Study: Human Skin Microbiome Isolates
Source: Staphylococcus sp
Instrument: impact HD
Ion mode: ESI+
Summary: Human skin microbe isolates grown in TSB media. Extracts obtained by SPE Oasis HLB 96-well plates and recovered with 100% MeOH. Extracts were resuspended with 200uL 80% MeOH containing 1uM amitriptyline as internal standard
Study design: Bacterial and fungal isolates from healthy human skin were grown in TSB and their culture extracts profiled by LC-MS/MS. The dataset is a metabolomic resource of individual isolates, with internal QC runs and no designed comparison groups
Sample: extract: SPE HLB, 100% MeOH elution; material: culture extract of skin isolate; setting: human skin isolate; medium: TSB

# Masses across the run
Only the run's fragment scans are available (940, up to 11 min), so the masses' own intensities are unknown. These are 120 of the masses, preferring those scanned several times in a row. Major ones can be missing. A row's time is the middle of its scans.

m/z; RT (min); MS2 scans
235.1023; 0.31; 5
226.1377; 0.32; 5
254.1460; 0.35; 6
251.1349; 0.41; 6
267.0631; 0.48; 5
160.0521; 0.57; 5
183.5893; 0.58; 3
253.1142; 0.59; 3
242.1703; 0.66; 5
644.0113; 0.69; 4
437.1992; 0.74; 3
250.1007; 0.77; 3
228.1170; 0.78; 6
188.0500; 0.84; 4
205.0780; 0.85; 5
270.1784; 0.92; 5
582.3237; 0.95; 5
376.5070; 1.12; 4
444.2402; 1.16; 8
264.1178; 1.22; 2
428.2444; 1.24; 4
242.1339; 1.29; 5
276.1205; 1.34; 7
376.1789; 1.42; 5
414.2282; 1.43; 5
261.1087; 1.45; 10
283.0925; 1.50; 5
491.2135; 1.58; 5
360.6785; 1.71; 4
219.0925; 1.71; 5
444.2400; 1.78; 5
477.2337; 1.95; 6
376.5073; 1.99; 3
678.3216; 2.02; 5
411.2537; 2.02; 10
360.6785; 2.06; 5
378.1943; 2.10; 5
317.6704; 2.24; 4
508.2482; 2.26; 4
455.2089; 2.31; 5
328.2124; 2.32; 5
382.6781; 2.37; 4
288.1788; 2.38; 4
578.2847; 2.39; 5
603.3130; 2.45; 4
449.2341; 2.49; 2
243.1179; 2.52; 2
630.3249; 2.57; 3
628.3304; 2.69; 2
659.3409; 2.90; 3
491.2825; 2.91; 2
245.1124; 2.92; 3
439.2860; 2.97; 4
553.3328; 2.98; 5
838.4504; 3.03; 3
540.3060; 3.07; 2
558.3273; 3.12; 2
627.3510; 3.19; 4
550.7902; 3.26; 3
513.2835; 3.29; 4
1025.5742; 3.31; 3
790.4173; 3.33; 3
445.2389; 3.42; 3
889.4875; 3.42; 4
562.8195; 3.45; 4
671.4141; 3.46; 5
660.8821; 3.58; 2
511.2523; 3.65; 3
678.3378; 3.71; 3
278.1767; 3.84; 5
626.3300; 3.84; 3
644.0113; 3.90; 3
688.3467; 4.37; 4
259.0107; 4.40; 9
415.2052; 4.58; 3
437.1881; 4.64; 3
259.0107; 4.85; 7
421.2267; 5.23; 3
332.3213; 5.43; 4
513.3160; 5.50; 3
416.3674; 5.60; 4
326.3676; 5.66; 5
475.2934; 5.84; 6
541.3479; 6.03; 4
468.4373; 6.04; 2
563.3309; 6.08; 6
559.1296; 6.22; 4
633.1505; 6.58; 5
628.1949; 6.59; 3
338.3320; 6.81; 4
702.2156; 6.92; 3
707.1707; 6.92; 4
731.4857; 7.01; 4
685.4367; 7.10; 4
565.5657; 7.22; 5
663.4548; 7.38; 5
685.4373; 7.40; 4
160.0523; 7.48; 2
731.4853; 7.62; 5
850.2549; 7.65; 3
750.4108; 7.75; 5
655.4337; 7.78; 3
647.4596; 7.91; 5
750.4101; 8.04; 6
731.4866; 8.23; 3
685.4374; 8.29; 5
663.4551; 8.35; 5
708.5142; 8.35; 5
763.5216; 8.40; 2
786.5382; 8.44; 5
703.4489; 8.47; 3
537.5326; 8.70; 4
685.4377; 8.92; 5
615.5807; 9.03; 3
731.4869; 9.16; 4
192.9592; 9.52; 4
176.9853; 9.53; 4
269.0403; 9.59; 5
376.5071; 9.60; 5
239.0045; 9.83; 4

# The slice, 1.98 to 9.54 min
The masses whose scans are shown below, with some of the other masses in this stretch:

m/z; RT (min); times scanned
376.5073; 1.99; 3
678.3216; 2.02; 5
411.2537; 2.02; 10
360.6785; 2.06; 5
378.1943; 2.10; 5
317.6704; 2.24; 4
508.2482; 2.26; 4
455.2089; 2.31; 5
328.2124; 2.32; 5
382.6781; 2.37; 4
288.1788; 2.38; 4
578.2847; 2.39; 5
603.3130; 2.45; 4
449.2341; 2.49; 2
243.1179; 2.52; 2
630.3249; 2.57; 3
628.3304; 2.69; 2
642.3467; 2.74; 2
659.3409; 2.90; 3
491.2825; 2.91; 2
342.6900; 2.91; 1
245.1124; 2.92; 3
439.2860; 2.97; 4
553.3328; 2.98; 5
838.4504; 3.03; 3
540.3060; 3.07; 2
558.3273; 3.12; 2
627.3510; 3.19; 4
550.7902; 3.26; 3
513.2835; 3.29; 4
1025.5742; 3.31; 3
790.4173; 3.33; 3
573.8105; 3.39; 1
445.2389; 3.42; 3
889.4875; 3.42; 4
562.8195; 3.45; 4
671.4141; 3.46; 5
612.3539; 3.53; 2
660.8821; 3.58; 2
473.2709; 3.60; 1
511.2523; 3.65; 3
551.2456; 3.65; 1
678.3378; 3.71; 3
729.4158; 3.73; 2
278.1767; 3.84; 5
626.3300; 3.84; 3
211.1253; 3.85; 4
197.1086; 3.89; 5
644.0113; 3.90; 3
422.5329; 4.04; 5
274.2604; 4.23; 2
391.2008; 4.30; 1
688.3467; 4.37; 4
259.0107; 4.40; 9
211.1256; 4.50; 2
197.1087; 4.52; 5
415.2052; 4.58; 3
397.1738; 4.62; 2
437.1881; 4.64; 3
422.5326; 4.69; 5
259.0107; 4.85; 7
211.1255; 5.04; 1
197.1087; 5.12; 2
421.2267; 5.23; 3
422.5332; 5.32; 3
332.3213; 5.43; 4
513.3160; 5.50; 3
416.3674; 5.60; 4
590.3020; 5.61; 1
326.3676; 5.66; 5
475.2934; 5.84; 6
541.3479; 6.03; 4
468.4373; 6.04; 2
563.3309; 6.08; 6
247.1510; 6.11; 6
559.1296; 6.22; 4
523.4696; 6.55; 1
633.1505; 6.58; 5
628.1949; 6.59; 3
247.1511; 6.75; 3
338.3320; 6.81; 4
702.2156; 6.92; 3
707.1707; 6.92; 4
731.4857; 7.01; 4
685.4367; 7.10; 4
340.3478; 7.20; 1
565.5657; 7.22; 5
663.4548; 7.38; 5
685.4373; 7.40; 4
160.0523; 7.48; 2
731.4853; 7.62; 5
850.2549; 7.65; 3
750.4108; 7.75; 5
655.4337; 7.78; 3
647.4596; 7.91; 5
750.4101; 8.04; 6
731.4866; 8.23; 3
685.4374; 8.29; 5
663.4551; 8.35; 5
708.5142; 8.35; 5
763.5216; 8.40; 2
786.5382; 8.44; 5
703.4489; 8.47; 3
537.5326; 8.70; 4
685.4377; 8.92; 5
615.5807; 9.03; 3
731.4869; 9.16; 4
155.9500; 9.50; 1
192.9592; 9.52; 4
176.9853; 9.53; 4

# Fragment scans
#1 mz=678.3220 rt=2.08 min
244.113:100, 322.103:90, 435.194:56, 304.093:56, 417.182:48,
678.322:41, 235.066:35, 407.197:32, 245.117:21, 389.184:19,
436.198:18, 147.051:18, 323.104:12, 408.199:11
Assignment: Formula candidates: C37H48N3O7S+, score 0.09.

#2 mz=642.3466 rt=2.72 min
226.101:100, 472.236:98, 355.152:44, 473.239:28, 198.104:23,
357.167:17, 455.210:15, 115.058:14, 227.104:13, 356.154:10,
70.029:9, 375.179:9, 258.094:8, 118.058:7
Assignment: Fragments with one fitting formula: 70.029 C3H4NO+.

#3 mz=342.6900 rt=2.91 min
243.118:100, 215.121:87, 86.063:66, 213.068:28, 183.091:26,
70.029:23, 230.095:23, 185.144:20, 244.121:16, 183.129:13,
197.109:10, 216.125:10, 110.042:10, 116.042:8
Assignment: Fragments with one fitting formula: 70.029 C3H4NO+.

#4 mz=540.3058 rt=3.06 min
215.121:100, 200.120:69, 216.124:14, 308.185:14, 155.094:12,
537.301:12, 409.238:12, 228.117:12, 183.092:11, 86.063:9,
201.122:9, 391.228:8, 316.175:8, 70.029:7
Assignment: Fragments with one fitting formula: 70.029 C3H4NO+.

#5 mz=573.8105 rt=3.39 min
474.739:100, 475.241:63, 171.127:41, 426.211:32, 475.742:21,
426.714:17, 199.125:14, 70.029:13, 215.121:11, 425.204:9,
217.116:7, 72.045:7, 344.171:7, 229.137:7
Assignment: Fragments with one fitting formula: 72.045 C3H6NO+, 70.029 C3H4NO+.

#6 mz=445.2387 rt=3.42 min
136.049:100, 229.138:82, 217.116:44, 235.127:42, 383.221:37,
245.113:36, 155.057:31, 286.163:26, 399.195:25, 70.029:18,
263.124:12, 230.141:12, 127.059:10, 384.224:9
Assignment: Reads as magnesium adduct ion (MgC17H38N2O8Na+).

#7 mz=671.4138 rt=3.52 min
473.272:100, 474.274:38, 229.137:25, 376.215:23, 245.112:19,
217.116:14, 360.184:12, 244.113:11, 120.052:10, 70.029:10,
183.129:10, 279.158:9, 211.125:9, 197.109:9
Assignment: Ion formula probably C35H55N6O7+. The call may need more than this one scan.
Peak formulas, by exact mass: 70.029 C3H4NO+; 244.113 C6H18N3O7+; 245.112 C8H15N5O4+•; 360.184 C23H24N2O2+•; 376.215 C24H28N2O2+•; 473.272 C20H37N6O7+ (loss of C15H18)

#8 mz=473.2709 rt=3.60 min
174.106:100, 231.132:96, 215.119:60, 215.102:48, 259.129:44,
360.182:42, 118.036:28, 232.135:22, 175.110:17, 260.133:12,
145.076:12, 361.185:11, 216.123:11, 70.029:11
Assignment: Fragments with one fitting formula: 145.076 C9H9N2+, 70.029 C3H4NO+.

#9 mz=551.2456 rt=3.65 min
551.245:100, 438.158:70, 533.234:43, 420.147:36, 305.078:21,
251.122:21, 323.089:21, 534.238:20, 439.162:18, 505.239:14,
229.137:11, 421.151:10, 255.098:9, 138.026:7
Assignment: Precursor loses H2O to 533.234, CH2O2 to 505.239.

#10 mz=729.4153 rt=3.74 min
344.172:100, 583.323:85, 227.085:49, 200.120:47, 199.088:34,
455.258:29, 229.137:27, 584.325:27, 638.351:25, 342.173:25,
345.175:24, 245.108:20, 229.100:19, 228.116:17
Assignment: Precursor loses C3H9NO2 to 638.351.

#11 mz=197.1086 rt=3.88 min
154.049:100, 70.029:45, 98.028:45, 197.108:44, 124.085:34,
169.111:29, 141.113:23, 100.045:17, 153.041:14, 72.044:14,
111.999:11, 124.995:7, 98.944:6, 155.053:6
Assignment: Unassigned.

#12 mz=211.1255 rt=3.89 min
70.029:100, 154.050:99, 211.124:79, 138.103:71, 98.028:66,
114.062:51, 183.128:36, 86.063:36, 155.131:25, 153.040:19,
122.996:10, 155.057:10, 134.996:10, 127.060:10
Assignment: Unknown.

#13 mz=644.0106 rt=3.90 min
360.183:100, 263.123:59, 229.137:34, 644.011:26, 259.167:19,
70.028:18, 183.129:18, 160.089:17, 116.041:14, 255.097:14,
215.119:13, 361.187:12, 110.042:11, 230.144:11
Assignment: Fragments with one fitting formula: 70.028 C3H4NO+.

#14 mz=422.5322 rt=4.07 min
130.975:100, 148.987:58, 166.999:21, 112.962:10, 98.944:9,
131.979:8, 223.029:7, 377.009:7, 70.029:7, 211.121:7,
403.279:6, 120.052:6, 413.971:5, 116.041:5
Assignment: Likely inorganic or metal-containing ion.

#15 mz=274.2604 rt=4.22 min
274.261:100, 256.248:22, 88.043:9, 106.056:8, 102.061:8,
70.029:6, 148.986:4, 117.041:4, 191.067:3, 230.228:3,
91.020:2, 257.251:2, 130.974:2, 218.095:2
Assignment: Precursor loses H2O to 256.248. Fragments with one fitting formula: 70.029 C3H4NO+.

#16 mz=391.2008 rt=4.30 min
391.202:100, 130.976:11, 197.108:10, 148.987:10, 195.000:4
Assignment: Ion formula probably C24H27N2O3+.

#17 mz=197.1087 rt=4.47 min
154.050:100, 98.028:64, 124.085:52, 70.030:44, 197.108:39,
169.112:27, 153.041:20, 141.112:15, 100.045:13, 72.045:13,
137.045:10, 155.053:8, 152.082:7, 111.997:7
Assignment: Not annotated.

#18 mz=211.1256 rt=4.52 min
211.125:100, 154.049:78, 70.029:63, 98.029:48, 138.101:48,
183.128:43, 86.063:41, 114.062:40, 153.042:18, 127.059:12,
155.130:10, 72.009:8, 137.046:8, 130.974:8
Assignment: No annotation.

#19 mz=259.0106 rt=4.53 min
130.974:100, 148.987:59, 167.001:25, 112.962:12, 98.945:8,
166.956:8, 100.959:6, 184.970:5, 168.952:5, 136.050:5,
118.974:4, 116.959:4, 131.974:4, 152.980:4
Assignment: Likely inorganic or metal-containing ion. This scan alone may not settle the call.

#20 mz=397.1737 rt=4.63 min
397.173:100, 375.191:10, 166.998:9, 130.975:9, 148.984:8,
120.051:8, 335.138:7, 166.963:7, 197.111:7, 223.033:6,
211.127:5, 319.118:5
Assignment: Ion formula probably C20H26N2NaO5+. This scan alone may not settle the call.

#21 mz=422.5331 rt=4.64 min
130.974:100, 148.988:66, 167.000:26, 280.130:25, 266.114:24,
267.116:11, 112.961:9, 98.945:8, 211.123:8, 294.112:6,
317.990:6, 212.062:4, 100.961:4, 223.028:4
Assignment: Likely inorganic or metal-containing ion. This scan alone may not settle the call.

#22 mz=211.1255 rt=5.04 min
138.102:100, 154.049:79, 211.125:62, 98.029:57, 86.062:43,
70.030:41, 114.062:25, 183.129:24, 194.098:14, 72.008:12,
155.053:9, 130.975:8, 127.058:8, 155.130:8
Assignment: Precursor loses NH3 to 194.098, CO to 183.129.

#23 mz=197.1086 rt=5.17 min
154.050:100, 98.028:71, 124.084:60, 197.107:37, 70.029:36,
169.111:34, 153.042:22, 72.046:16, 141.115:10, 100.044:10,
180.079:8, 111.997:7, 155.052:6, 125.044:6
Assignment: Not annotated.

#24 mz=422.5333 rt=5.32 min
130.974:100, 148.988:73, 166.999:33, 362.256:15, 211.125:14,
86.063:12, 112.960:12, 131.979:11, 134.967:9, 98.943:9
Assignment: Likely inorganic or metal-containing ion. This scan alone may not settle the call.

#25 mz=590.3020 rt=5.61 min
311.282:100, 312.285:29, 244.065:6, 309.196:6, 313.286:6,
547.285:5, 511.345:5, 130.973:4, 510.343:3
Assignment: Unassigned.

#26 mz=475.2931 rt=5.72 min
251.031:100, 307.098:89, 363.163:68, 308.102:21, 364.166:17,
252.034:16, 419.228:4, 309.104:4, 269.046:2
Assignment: Ion formula probably C26H35N8O+. This ion alone may not settle the call. Much of the strong signal is not assigned to this ion.

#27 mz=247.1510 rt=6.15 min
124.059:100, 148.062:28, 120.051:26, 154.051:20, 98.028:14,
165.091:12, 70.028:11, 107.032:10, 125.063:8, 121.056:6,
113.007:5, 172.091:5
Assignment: Fragments with one fitting formula: 70.028 C3H4NO+.

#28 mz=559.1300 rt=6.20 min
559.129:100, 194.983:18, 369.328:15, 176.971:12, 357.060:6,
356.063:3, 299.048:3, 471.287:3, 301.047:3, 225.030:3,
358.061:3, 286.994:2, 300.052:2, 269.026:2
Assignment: Ion formula probably C26H25ClN6NaO3S+. This scan alone may not settle the call.
Structure candidates for C26H25ClN6O3S [M+Na]+, most likely first: N#CCCN(C1CCCC1)S(=O)(=O)c1ccc(Nc2ncc3c(n2)-c2ccc(Cl)cc2NC(=O)C3)cc1 (0.08); [C-]#[N+]CCN(C1CCCC1)S(=O)(=O)c1ccc(Nc2ncc3c(n2)-c2ccc(Cl)cc2NC(=O)C3)cc1 (0.03); other (0.89)
Peak formulas, by exact mass: 176.971 C7H3ClNaO2+; 286.994 C10H5ClN4NaO3+; 559.129 C26H25ClN6NaO3S+ (precursor)

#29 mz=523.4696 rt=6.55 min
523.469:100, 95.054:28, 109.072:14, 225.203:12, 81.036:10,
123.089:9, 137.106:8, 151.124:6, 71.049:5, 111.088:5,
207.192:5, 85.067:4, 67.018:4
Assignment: Fragments with one fitting formula: 71.049 C4H7O+, 67.018 C4H3O+.

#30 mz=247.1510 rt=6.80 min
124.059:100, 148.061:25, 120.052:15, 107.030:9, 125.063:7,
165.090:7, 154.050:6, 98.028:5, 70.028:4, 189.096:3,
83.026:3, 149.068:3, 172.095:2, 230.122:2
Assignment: No confident match or formula.

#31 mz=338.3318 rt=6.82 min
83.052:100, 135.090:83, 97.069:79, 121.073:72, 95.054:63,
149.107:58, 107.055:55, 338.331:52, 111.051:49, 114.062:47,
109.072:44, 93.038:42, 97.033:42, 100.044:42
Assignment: Not annotated.

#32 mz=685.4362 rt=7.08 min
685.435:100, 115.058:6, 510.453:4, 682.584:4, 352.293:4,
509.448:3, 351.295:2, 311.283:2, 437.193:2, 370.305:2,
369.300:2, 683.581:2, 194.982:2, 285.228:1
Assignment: Composition C42H63NaO4P+; not identified further. This ion alone may not settle the call.

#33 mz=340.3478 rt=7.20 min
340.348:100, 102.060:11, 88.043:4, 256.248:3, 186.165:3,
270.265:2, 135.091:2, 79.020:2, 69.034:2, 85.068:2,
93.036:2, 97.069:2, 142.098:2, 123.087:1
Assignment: Fragments with one fitting formula: 69.034 C4H5O+.

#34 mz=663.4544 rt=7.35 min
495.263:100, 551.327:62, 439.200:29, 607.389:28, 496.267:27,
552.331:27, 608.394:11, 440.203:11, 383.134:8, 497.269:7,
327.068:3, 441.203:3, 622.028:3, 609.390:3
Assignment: [M+H]+ of Tris(2,4-di-tert-butylphenyl)phosphate (C42H63O4P); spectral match. CC(C)(C)c1ccc(OP(=O)(Oc2ccc(C(C)(C)C)cc2C(C)(C)C)Oc2ccc(C(C)(C)C)cc2C(C)(C)C)c(C(C)(C)C)c1.
Peak formulas, by exact mass: 551.327 C34H48O4P+ (loss of C8H16); 607.389 C38H56O4P+ (loss of C4H8)

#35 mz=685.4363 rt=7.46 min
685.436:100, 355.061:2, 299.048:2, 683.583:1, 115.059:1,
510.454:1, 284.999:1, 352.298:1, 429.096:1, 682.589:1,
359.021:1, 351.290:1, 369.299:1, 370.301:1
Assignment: Appears at about the same time as scan 34, and the two masses fit one molecule, C42H63O4P, as [M+H]+ there and [M+Na]+ here. The ion is then C42H63NaO4P+.

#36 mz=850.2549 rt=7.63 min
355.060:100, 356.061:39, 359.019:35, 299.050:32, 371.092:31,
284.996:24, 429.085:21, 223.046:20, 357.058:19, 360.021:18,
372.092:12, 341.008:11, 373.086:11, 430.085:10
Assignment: Ion formula probably C42H44NO18+. This ion alone may not settle the call.
Peak formulas, by exact mass: 223.046 C7H11O8+; 284.996 C6H7NO12+•; 360.021 C12H10NO12+; 371.092 C23H15O5+; 372.092 C15H18NO10+; 429.085 C24H15NO7+•

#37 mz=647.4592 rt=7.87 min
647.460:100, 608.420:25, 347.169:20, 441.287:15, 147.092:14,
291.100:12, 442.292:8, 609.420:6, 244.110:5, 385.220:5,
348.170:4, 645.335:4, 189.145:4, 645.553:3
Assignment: Ion formula probably C42H64O3P+. The call may need more than this one scan.

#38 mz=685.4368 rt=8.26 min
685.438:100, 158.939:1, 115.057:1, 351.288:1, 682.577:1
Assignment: Composition C42H63NaO4P+; not identified further. This ion alone may not settle the call.

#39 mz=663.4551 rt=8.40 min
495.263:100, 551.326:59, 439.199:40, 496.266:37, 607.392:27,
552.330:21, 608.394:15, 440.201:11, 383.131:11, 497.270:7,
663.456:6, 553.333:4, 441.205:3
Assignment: Composition C42H64O4P+; not identified further. This scan alone may not settle the call.

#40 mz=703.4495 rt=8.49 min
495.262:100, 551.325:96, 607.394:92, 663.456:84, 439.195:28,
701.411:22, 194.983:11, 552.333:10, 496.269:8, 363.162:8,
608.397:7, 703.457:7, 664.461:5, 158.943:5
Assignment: Ion formula probably C42H65NaO5P+.
Peak formulas, by exact mass: 194.983 C6H5NaO4P+; 495.262 C28H41NaO4P+; 551.325 C32H49NaO4P+ (loss of C10H16O); 663.456 C42H64O4P+ (loss of HNaO)

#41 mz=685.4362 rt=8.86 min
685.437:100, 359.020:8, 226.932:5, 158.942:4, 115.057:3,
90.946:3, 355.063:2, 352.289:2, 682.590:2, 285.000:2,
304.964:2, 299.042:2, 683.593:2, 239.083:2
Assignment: Composition C42H63NaO4P+; not identified further. This ion alone may not settle the call.

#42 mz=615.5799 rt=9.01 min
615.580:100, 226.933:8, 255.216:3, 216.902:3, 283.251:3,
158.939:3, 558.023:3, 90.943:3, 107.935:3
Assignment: Likely inorganic or metal-containing ion.

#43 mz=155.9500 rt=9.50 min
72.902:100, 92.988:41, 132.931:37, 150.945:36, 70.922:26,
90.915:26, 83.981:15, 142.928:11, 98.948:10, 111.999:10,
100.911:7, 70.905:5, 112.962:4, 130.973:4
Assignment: Likely inorganic or metal-containing ion.

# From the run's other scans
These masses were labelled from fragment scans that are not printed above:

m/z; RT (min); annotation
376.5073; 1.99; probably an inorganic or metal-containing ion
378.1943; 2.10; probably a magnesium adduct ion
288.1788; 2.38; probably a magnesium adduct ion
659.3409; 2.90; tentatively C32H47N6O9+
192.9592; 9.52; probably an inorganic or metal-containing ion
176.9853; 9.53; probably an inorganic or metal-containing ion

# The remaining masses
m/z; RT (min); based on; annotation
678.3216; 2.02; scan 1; unassigned
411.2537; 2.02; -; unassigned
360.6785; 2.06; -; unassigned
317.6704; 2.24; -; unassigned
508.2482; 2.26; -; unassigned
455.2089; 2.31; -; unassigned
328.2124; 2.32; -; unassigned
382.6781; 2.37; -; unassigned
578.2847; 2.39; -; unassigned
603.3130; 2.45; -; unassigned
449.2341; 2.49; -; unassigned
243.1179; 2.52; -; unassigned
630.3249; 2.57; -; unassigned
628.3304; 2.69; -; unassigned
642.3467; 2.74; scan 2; unassigned
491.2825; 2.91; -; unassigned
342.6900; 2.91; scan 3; unassigned
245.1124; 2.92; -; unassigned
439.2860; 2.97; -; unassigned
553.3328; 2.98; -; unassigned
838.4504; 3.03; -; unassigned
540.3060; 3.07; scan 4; unassigned
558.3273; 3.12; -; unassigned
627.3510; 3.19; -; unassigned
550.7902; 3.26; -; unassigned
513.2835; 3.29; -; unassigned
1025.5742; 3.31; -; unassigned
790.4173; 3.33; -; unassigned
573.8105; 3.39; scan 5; unassigned
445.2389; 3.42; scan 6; probably a magnesium adduct ion
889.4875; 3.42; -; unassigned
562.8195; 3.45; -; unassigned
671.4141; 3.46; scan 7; tentatively C35H55N6O7+
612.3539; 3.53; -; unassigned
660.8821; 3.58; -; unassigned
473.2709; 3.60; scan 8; unassigned
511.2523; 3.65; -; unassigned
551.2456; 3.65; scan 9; unassigned
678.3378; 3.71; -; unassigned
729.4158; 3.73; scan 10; unassigned
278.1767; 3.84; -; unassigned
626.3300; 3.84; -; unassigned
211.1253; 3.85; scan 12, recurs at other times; unassigned (perhaps background, or a peak's tail)
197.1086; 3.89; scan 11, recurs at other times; unassigned (perhaps background, or a peak's tail)
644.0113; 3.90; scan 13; unassigned
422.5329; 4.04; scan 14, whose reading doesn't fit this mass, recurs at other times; unassigned (perhaps background, or a peak's tail)
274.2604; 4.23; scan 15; unassigned
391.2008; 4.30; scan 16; tentatively C24H27N2O3+
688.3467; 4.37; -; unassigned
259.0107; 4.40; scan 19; probably an inorganic or metal-containing ion
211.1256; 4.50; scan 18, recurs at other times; unassigned (perhaps background, or a peak's tail)
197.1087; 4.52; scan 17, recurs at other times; unassigned (perhaps background, or a peak's tail)
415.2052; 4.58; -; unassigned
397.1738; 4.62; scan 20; tentatively C20H26N2NaO5+
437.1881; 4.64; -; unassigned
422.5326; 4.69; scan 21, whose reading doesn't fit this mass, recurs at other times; unassigned (perhaps background, or a peak's tail)
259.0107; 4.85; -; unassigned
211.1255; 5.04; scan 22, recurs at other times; unassigned (perhaps background, or a peak's tail)
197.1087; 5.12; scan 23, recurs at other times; unassigned (perhaps background, or a peak's tail)
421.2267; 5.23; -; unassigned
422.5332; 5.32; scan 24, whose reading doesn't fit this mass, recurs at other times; unassigned (perhaps background, or a peak's tail)
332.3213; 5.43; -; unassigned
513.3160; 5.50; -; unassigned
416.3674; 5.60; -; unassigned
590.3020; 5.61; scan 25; unassigned
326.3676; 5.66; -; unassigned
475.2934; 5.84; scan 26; tentatively C26H35N8O+ (the spectrum may be mixed)
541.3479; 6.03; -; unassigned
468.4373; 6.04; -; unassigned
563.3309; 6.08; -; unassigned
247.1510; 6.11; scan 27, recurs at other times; unassigned (perhaps background, or a peak's tail)
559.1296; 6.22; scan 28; tentatively C26H25ClN6NaO3S+
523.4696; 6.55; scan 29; unassigned
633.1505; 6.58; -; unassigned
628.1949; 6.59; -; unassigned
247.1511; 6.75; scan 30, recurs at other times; unassigned (perhaps background, or a peak's tail)
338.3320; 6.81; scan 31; unassigned
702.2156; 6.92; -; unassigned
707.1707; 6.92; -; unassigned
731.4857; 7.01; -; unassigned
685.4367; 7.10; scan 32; probably C42H63NaO4P+
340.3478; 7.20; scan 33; unassigned
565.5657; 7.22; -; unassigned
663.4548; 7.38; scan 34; putatively Tris(2,4-di-tert-butylphenyl)phosphate, C42H63O4P [M+H]+, usually a lab contaminant
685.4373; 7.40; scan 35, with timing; probably [M+Na]+ of the molecule that gives 663.4548 (putatively Tris(2,4-di-tert-butylphenyl)phosphate), usually a lab contaminant
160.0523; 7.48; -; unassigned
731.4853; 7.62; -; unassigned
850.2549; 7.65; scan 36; tentatively C42H44NO18+
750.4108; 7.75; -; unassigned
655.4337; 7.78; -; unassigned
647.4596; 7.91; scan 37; tentatively C42H64O3P+
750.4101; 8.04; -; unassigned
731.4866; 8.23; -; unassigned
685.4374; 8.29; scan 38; probably C42H63NaO4P+
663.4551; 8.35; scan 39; probably C42H64O4P+
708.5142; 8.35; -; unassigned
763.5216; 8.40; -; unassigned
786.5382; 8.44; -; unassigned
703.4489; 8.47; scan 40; tentatively C42H65NaO5P+
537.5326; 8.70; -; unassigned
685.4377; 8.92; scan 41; probably C42H63NaO4P+
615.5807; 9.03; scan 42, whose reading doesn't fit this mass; unassigned
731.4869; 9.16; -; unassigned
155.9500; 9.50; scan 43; probably an inorganic or metal-containing ion

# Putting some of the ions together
- At 7.38 min, 2 masses probably come from one molecule, putatively Tris(2,4-di-tert-butylphenyl)phosphate (C42H63O4P), usually a lab contaminant: 663.4548 [M+H]+ and 685.4373 [M+Na]+.